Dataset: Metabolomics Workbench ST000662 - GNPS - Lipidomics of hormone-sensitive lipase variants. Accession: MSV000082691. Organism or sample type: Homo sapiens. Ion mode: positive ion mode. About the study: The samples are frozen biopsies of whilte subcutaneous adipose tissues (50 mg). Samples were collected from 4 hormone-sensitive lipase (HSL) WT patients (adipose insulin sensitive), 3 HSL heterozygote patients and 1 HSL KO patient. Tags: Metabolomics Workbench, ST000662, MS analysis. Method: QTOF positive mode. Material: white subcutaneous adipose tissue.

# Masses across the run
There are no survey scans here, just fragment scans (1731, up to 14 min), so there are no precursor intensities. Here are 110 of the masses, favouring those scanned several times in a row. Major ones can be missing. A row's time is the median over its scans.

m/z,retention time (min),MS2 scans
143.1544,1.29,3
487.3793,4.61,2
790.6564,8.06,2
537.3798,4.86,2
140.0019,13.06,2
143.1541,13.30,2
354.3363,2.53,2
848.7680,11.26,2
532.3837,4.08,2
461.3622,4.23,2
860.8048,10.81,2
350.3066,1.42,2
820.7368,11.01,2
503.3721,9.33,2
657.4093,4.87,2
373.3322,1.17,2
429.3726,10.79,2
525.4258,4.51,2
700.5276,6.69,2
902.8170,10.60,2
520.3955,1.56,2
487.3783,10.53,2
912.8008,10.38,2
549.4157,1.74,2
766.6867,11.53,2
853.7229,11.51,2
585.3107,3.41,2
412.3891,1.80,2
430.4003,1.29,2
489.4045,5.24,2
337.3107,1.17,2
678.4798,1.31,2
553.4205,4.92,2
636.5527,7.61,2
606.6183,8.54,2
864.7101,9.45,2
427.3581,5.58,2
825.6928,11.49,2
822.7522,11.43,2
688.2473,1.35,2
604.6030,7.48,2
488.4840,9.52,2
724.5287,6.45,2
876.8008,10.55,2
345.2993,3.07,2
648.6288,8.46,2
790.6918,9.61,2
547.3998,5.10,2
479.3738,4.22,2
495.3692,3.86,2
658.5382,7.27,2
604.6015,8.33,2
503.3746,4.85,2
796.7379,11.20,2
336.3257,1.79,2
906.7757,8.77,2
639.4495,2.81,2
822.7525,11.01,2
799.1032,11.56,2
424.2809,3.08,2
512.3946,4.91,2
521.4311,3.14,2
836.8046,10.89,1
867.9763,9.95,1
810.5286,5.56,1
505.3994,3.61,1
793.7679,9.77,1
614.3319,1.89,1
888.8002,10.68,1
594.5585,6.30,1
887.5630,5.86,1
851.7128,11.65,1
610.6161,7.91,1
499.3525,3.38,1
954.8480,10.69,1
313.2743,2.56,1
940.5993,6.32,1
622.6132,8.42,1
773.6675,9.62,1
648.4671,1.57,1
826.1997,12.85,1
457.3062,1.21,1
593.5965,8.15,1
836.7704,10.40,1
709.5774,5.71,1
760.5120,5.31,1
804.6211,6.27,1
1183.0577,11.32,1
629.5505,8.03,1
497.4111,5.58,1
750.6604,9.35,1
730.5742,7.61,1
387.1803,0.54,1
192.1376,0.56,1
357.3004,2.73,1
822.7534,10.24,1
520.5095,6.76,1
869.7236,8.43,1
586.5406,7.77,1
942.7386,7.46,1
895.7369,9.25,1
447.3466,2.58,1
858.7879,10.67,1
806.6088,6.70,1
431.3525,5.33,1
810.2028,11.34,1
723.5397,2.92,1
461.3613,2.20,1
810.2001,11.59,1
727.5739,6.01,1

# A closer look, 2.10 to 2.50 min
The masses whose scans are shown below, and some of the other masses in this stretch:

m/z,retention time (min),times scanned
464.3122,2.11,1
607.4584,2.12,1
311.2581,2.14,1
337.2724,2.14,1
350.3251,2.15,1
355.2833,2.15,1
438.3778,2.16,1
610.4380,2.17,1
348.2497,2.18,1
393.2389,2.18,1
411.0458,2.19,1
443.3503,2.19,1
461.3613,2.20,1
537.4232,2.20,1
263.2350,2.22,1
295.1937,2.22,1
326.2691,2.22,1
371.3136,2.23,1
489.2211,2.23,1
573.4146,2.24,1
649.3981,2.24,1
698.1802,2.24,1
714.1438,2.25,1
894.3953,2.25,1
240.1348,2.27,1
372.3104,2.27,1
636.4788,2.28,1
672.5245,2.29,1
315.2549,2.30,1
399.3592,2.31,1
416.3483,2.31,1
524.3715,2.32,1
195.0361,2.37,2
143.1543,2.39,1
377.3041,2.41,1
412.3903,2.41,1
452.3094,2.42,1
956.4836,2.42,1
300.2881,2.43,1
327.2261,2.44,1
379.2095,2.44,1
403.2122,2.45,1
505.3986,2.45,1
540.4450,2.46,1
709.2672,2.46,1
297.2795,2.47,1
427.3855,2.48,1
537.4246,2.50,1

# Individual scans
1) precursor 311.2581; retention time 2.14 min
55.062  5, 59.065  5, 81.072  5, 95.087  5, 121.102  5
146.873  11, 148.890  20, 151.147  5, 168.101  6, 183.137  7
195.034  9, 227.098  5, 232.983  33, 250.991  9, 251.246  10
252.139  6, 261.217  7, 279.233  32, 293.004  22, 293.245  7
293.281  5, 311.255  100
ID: Mass differences fit CH4O to 279.233. Low-mass fragments fit 121.102 C9H13+.

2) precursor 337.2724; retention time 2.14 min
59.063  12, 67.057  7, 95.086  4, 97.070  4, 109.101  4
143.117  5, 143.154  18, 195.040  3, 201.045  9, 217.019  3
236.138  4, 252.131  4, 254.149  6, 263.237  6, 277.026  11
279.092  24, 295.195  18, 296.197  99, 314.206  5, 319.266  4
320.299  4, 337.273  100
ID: Best ion formula, uncertain: C21H37O3+. This spectrum alone may not be enough to confirm it. Some main peaks are unassigned, so the spectrum may be mixed.

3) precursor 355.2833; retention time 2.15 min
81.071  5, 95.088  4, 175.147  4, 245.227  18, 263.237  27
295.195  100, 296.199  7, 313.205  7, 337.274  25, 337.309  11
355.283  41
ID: Best ion formula, uncertain: C21H39O4+. This spectrum alone may not be enough to confirm it.

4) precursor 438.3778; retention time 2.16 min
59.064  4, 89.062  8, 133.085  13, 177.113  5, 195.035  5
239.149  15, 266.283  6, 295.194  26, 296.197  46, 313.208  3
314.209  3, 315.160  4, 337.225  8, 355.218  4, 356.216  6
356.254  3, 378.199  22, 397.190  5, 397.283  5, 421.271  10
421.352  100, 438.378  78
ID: C23H52NO6+; most likely C23H48O6 as [M+NH4]+. No structure assigned.
Fragment ions: 438.378 C23H52NO6+ (precursor); 421.352 C23H49O6+ (loss of NH3); 239.149 C10H23O6+ (loss of C13H29N)

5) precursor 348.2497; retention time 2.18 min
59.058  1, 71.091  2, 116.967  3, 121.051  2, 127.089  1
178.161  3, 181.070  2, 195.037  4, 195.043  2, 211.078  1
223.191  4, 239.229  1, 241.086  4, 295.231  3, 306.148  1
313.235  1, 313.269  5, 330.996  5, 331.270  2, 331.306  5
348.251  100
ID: Composition C19H35NNaO3+; not identified further. Another ion of the same compound would help confirm this.

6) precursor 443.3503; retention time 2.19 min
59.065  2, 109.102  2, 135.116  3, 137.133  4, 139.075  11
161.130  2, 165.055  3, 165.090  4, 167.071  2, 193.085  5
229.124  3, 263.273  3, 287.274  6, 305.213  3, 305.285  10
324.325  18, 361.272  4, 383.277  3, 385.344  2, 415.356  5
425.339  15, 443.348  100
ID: Mass differences fit H2O to 425.339, CO to 415.356. Tentative formulas, best first: C24H47N2O5+, score 0.70. Top candidate: [M+H]+ of C24H46N2O5. Under C24H47N2O5+: assigned product ions: 425.339 C24H45N2O4+, 415.356 C23H47N2O4+, 385.344 C22H45N2O3+, 383.277 C22H39O5+, 361.272 C18H37N2O5+, 324.325 C21H42NO+, 305.285 C21H37O+, 287.274 C21H35+, 263.273 C19H35+, 193.085 C11H13O3+, 167.071 C9H11O3+, 165.055 C9H9O3+, 139.075 C8H11O2+, 137.133 C10H17+, 109.102 C8H13+.

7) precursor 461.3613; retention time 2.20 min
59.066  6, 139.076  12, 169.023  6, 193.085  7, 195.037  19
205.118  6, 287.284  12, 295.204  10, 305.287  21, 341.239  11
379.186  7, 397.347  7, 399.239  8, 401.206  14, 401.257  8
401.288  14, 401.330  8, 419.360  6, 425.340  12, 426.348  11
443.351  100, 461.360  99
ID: Best ion formula, uncertain: C29H49O4+.
Fragment ions: 461.360 C29H49O4+ (precursor); 443.351 C29H47O3+ (loss of H2O); 426.348 C29H46O2+•; 425.340 C29H45O2+ (loss of 2 H2O); 397.347 C28H45O+ (loss of CH2O2 + H2O); 193.085 C11H13O3+; 139.076 C8H11O2+

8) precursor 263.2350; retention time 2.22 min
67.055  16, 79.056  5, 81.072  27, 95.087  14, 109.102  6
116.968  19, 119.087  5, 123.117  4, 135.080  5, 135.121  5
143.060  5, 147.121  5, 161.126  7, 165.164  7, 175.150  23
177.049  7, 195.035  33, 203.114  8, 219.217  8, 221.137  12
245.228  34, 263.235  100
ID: Unassigned.

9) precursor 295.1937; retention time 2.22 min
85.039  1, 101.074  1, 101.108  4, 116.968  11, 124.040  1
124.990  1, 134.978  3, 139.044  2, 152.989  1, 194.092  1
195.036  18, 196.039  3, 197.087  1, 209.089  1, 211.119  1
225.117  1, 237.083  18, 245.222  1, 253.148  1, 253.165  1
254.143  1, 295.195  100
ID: Low-mass fragments fit 101.108 C5H13N2+.

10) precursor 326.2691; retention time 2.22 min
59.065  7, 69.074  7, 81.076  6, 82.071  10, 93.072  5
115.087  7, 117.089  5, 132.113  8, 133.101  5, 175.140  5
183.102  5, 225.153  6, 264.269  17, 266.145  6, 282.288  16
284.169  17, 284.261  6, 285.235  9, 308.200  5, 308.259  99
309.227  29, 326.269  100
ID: Composition C19H36NO3+; not identified further.
Fragment ions: 326.269 C19H36NO3+ (precursor); 308.259 C19H34NO2+ (loss of H2O); 264.269 C18H34N+ (loss of CH2O3); 183.102 C10H15O3+ (loss of C9H21N); 133.101 C10H13+

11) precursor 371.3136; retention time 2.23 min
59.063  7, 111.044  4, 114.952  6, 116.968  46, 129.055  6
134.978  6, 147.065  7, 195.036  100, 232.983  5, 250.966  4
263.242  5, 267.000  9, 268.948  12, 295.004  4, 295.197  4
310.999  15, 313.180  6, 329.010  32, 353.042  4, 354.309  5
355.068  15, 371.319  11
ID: Best ion formula, uncertain: C22H43O4+. This spectrum alone may not be enough to confirm it. Some main peaks are unassigned, so the spectrum may be mixed.

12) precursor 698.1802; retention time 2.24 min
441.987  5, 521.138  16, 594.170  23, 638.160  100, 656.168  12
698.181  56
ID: Mass differences fit C2H2O to 656.168, C2H4O2 to 638.160. Tentative formulas, best first: C25H37N3O18P+, score 0.08.

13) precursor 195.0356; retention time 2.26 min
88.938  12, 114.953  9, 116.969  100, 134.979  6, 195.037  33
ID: Reads as inorganic or metal-containing ion.

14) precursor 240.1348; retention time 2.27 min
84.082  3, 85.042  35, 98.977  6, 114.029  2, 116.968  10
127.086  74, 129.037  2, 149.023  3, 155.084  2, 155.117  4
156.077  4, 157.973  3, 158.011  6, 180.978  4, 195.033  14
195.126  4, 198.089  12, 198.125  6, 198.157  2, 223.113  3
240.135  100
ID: Mass differences fit C3H6 to 198.089. Low-mass fragments fit 156.077 C6H10N3O2+.

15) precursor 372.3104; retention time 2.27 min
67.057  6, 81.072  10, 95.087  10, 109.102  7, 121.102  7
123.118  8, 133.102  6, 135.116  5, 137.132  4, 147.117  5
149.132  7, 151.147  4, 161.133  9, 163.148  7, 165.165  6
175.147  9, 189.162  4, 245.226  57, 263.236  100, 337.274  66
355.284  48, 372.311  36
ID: [M+NH4]+ of C21H38O4. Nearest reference: MG 18:2; the fit is partial.
Fragment ions: 372.311 C21H42NO4+ (precursor); 337.274 C21H37O3+ (loss of H2O + NH3); 263.236 C18H31O+; 245.226 C18H29+; 175.147 C13H19+; 165.165 C12H21+; 163.148 C12H19+; 161.133 C12H17+; 149.132 C11H17+; 147.117 C11H15+; 137.132 C10H17+; 135.116 C10H15+; 133.102 C10H13+; 123.118 C9H15+; 121.102 C9H13+; 109.102 C8H13+; 95.087 C7H11+

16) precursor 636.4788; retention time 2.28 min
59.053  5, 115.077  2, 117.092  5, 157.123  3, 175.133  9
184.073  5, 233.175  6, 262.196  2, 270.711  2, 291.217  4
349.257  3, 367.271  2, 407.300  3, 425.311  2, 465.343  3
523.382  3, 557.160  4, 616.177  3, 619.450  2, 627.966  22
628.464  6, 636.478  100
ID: Low-mass fragments fit 157.123 C9H17O2+, 117.092 C6H13O2+.

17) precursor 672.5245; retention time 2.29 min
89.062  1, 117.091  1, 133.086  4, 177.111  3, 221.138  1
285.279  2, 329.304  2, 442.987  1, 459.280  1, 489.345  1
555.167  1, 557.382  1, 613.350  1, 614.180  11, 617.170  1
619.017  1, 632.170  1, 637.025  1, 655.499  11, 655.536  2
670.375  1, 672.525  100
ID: C34H74NO11+; most likely C34H70O11 as [M+NH4]+. No structure assigned. Likely class: Organooxygen compounds.
Possible structures for C34H70O11 [M+NH4]+ (probability): CCCCCCCCCCCCCCOCCOCCOCCOCCOCCOCCOCCOCCOCCOCCO, p=0.48; none of these, p=0.52
Fragment ions: 672.525 C34H74NO11+ (precursor); 655.499 C34H71O11+ (loss of NH3); 459.280 C20H43O11+; 329.304 C20H41O3+; 285.279 C18H37O2+; 221.138 C10H21O5+; 133.086 C6H13O3+; 117.091 C6H13O2+

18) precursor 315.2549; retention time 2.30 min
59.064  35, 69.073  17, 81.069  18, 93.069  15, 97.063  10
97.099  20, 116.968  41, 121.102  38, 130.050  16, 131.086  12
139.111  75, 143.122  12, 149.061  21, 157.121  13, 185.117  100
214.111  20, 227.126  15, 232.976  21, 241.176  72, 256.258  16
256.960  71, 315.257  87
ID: Low-mass fragments fit 93.069 C7H9+.

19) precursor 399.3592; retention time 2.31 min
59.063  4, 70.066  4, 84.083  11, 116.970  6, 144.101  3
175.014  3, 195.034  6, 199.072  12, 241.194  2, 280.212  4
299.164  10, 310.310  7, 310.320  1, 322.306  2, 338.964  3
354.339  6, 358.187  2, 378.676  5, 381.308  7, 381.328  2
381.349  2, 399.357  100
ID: Mass differences fit H2O to 381.349, CH3NO to 354.339. Low-mass fragments fit 70.066 C4H8N+.

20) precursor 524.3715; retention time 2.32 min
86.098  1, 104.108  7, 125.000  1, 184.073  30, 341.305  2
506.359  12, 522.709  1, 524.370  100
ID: Lipid: LPC 18:0 (C26H54NO7P, [M+H]+). Branching and the place of the chain on the backbone are not determined.
Fragment ions: 524.370 C26H55NO7P+ (precursor); 506.359 C26H53NO6P+ (loss of H2O); 341.305 C21H41O3+ (loss of C5H14NO4P); 184.073 C5H15NO4P+; 125.000 C2H6O4P+; 104.108 C5H14NO+

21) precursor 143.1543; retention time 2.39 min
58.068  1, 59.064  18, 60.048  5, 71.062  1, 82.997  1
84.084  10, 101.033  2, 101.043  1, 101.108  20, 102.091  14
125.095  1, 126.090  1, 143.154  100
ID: Best ion formula, uncertain: C8H19N2+. This spectrum alone may not be enough to confirm it.

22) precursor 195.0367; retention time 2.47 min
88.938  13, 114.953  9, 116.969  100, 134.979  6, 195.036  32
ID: Reads as inorganic or metal-containing ion.

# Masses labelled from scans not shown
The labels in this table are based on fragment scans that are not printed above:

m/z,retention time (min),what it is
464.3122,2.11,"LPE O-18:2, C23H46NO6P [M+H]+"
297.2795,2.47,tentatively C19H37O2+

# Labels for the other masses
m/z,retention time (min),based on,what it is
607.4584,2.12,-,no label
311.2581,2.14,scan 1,no label
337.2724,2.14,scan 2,tentatively C21H37O3+ (the spectrum may be mixed)
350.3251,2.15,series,"likely an ethoxylated polymer, one of a series 44.026 Da apart in neutral mass"
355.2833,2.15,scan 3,tentatively C21H39O4+
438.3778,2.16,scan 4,"probably C23H48O6 [M+NH4]+, in a PEG-type series, so probably a contaminant"
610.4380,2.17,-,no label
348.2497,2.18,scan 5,probably C19H35NNaO3+
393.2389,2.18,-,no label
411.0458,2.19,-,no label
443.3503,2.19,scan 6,no label
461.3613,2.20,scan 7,tentatively C29H49O4+
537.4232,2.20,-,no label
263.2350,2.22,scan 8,no label
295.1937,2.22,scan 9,no label
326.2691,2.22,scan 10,C19H36NO3+
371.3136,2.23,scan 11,tentatively C22H43O4+ (the spectrum may be mixed)
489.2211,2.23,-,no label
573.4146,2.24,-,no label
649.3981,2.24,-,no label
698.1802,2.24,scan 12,no label
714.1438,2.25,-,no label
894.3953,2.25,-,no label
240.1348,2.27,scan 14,no label
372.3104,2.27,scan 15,"tentatively MG 18:2 or an isomer, C21H38O4 [M+NH4]+"
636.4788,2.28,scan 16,no label
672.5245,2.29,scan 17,probably C34H70O11 [M+NH4]+
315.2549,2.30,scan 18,no label
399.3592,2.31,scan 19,no label
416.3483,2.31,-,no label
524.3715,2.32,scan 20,"LPC 18:0, C26H54NO7P [M+H]+"
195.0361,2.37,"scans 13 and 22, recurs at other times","probably an inorganic or metal-containing ion (perhaps background, or a peak's tail)"
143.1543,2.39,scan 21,tentatively C8H19N2+
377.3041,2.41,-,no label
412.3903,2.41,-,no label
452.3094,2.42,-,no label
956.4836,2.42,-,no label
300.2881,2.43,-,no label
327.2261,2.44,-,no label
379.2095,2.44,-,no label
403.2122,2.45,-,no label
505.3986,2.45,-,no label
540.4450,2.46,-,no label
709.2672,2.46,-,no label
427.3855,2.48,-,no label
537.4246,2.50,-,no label